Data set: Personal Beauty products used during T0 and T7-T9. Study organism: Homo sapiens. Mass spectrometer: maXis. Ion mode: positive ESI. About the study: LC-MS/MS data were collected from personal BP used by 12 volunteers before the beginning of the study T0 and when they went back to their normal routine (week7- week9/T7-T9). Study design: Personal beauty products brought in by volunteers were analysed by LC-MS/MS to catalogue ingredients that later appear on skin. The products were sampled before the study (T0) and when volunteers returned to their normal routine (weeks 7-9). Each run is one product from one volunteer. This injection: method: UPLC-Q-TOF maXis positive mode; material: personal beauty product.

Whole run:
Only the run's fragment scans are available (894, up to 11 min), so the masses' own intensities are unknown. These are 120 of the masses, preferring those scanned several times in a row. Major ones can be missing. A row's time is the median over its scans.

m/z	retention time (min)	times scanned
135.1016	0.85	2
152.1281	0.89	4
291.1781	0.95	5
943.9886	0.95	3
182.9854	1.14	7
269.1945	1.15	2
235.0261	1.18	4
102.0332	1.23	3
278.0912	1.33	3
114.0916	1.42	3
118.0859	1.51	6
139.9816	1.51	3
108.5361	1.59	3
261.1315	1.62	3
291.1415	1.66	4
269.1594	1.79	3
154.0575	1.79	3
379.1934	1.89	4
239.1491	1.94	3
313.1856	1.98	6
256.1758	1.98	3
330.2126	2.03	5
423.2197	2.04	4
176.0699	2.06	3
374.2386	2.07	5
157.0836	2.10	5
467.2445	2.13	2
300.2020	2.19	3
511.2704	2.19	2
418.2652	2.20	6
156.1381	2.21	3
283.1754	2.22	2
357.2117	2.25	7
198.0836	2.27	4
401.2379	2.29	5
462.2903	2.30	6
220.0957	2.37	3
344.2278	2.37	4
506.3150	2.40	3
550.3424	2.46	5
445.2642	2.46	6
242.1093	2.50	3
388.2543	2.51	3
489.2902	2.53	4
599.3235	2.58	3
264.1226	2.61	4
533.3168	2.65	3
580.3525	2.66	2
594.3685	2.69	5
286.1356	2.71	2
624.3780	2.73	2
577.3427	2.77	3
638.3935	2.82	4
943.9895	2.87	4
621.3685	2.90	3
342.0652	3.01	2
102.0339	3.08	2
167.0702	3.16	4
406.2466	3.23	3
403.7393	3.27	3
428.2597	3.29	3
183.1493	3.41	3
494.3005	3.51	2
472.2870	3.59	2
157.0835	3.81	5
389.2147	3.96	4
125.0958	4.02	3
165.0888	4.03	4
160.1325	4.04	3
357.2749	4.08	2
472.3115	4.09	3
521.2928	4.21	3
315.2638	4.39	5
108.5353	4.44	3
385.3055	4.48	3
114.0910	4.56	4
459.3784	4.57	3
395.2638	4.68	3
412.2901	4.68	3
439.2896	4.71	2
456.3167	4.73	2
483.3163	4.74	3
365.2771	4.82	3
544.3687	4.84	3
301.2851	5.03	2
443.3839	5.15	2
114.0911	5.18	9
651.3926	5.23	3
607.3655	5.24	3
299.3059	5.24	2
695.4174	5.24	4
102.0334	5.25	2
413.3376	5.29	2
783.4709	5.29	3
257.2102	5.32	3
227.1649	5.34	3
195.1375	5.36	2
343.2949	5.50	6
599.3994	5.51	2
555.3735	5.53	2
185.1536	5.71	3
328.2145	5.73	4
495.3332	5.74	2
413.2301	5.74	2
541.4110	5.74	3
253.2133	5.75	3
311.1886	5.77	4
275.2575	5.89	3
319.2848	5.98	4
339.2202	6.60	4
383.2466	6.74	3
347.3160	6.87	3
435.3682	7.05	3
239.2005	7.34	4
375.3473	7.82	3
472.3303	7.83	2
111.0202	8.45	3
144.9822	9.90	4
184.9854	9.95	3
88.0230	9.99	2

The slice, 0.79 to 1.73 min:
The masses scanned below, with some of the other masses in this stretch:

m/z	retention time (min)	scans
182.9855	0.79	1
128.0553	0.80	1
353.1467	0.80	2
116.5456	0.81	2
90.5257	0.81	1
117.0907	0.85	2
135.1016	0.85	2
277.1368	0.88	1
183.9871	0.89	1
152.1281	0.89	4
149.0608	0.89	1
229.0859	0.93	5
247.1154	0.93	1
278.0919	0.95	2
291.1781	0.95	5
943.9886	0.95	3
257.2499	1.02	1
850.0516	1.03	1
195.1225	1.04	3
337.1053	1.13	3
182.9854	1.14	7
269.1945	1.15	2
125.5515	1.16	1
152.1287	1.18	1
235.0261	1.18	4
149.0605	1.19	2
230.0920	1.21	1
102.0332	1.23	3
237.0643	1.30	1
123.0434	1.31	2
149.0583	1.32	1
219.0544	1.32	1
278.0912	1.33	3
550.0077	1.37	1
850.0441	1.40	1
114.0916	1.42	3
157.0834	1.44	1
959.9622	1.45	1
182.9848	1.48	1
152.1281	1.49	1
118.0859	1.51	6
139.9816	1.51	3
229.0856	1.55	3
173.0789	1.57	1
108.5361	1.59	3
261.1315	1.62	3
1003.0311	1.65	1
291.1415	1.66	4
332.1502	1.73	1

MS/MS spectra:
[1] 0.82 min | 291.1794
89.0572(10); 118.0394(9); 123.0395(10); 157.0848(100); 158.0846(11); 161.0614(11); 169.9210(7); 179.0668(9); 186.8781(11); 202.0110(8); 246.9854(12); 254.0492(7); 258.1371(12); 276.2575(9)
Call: Composition C12H28NaO6+; not identified further. Another ion of the same compound would help confirm this.

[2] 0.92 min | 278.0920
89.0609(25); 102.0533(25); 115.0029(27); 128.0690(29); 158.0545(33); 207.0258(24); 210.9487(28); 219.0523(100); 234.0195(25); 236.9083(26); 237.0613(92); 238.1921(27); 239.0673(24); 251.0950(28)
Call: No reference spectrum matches. Formula: undetermined. Low-mass fragments fit 115.0029 C4H3O4+, 89.0609 C4H9O2+. Possible markers: 89.0609 (polyethylene glycol unit).

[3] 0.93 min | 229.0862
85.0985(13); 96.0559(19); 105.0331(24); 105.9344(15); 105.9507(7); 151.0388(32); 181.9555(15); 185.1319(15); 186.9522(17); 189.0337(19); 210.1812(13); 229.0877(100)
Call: Likely formula C14H12O3 ([M+H]+, ion C14H13O3+).

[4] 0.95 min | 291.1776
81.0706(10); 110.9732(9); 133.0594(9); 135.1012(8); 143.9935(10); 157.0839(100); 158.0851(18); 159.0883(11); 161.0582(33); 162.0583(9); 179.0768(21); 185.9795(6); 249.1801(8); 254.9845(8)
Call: Ion formula probably C12H28NaO6+. Another ion of the same compound would help confirm this.

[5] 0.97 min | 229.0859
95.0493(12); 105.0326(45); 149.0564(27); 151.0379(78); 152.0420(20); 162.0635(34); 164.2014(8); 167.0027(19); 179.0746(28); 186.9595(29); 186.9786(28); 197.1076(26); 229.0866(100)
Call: Likely formula C14H12O3 ([M+H]+, ion C14H13O3+).

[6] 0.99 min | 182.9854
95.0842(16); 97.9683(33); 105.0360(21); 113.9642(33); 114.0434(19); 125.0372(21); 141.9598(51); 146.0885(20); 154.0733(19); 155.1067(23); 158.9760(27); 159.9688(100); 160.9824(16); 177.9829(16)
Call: Likely inorganic or metal-containing ion. A better scan would help confirm this.

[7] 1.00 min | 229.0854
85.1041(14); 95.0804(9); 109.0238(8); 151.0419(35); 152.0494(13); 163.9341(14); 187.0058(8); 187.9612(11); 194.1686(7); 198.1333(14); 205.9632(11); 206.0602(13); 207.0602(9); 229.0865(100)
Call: Composition C14H13O3+; not identified further. A better scan would help confirm this. Much of the strong signal is not assigned to this ion.

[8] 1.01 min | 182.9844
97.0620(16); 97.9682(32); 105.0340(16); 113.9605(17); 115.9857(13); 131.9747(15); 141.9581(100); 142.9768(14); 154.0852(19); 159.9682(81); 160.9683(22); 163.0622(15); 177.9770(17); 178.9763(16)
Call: Likely inorganic or metal-containing ion.

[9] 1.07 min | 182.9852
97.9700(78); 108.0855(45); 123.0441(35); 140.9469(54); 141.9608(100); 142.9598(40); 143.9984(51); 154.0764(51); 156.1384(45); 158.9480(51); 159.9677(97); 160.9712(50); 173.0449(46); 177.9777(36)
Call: Likely inorganic or metal-containing ion. A better scan would help confirm this.

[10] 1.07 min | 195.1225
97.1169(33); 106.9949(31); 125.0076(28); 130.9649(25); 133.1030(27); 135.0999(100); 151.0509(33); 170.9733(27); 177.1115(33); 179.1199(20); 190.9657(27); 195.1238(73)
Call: Ion formula probably C8H19O5+. Much of the strong signal is not assigned to this ion.

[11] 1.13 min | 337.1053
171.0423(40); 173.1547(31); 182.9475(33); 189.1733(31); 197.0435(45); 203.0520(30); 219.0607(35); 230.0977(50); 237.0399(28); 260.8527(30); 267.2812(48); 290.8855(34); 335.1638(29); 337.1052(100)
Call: Composition C18H18NaO5+; not identified further. Another ion of the same compound would help confirm this. Much of the strong signal is not assigned to this ion.

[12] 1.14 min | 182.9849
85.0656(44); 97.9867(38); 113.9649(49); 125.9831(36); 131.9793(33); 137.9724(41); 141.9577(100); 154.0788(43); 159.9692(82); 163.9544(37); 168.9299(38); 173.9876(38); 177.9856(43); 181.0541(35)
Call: Likely inorganic or metal-containing ion. A better scan would help confirm this.

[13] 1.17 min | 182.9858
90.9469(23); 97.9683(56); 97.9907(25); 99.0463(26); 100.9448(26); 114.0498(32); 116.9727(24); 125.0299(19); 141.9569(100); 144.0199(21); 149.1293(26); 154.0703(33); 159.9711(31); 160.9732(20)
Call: Likely inorganic or metal-containing ion. A better scan would help confirm this.

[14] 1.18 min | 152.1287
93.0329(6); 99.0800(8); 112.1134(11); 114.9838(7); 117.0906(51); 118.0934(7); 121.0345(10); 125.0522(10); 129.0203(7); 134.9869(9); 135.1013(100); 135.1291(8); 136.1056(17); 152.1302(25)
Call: Likely formula C6H14O3 ([M+NH4]+, ion C6H18NO3+).
Candidates for C6H14O3 [M+NH4]+, with the chance of each: 1,1'-oxydi-2-propanol, CC(O)COCC(C)O, p=0.17 | poly(propylene glycol) macromolecule, CC(O)COC(C)CO, p=0.12 | 3-(3-hydroxypropoxy)propan-1-ol, OCCCOCCCO, p=0.07 | none of these, p=0.64

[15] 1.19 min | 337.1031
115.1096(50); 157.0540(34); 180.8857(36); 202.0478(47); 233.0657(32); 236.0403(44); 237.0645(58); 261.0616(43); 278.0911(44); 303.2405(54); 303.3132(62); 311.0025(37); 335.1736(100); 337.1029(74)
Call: Composition C18H18NaO5+; not identified further. Another ion of the same compound would help confirm this. Much of the strong signal is not assigned to this ion.

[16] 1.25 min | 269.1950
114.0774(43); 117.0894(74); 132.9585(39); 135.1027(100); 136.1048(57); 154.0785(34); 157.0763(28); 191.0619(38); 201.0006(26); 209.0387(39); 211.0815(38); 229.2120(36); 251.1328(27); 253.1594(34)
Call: Ion formula probably C12H29O6+. A better scan would help confirm this. Much of the strong signal is not assigned to this ion.

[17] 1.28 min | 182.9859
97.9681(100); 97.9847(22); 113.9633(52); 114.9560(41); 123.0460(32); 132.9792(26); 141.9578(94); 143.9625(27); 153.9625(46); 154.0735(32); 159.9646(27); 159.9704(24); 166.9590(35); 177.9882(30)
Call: Likely inorganic or metal-containing ion. A better scan would help confirm this.

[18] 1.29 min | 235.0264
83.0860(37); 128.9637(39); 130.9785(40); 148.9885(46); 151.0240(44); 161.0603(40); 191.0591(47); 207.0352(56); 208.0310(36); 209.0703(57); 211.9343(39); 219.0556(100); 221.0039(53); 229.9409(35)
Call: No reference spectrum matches. Formula: undetermined. Low-mass fragments fit 83.0860 C6H11+.

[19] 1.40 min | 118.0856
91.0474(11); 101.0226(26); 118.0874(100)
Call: Ion formula probably C5H12NO2+. A better scan would help confirm this.

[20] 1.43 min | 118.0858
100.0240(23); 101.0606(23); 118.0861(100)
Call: Ion formula probably C5H12NO2+. A better scan would help confirm this.

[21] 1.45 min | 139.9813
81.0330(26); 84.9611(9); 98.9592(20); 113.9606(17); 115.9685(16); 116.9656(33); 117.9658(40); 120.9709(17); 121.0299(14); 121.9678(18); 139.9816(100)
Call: Likely inorganic or metal-containing ion. A better scan would help confirm this.

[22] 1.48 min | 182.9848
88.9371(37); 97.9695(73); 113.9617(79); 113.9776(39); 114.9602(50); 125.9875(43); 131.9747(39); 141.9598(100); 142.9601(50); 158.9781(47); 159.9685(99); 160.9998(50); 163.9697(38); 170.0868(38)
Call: Likely inorganic or metal-containing ion. A better scan would help confirm this.

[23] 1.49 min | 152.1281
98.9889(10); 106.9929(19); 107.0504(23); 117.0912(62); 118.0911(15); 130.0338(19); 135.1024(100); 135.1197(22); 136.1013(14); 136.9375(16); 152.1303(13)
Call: Likely formula C6H14O3 ([M+NH4]+, ion C6H18NO3+). A better scan would help confirm this.
Candidates for C6H14O3 [M+NH4]+, with the chance of each: 1,1'-oxydi-2-propanol, CC(O)COCC(C)O, p=0.12 | 2-(2-Ethoxyethoxy)ethanol, CCOCCOCCO, p=0.09 | none of these, p=0.79

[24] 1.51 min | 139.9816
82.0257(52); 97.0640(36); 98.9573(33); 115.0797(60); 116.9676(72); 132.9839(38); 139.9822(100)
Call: Likely inorganic or metal-containing ion. A better scan would help confirm this.

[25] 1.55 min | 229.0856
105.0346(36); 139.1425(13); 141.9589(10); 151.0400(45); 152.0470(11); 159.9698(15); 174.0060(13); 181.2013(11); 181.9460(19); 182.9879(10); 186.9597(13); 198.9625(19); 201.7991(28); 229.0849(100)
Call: Likely formula C14H12O3 ([M+H]+, ion C14H13O3+).

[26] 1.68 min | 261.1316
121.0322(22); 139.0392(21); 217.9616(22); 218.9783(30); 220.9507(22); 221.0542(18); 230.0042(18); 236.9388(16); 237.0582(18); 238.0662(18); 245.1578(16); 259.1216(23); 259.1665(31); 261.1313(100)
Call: Ion formula probably C10H22NaO6+. Another ion of the same compound would help confirm this. Much of the strong signal is not assigned to this ion.

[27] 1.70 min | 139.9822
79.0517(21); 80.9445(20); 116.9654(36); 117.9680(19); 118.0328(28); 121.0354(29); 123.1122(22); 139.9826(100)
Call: Likely inorganic or metal-containing ion. A better scan would help confirm this.

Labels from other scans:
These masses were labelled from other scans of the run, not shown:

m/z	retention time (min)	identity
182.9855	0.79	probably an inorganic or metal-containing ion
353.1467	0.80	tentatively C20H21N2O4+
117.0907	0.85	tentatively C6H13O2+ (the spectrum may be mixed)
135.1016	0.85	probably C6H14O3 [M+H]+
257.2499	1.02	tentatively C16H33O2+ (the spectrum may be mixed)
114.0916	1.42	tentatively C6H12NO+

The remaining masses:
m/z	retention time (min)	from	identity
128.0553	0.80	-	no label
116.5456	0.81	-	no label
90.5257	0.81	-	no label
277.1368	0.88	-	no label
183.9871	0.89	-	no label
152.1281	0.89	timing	probably [M+NH4]+ of the molecule that gives 135.1016 (C6H14O3)
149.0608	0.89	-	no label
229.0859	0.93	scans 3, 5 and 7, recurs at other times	probably C14H12O3 [M+H]+ (perhaps background, or a peak's tail)
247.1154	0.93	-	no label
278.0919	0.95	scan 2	no label
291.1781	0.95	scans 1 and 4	probably C12H28NaO6+
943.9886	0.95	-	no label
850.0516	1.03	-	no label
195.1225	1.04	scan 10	tentatively C8H19O5+ (the spectrum may be mixed)
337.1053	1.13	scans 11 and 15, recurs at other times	probably C18H18NaO5+ (the spectrum may be mixed) (perhaps background, or a peak's tail)
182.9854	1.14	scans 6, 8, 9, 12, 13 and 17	probably an inorganic or metal-containing ion
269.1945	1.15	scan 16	tentatively C12H29O6+ (the spectrum may be mixed)
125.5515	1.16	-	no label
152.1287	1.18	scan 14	probably C6H14O3 [M+NH4]+
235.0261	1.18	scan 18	no label
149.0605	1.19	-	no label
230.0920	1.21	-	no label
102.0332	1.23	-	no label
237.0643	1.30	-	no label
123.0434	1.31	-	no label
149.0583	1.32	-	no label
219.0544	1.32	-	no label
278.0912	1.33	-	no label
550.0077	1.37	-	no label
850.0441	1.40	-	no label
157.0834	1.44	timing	probably [M+Na]+ of the molecule that gives 152.1281 (C6H14O3)
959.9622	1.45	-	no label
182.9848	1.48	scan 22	probably an inorganic or metal-containing ion
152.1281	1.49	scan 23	probably C6H14O3 [M+NH4]+
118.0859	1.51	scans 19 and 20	tentatively C5H12NO2+
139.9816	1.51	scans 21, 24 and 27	probably an inorganic or metal-containing ion
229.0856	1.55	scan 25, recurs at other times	probably C14H12O3 [M+H]+ (perhaps background, or a peak's tail)
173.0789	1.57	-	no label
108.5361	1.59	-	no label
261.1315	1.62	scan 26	tentatively C10H22NaO6+ (the spectrum may be mixed)
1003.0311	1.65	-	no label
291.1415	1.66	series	likely a PEG-type polymer or detergent, in a series with steps of C2H4O
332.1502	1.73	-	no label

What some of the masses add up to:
- At 0.85 min, 2 masses probably come from one molecule, C6H14O3: 135.1016 [M+H]+ and 152.1281 [M+NH4]+.
- At 1.49 min, 2 masses probably come from one molecule, C6H14O3: 152.1281 [M+NH4]+ and 157.0834 [M+Na]+.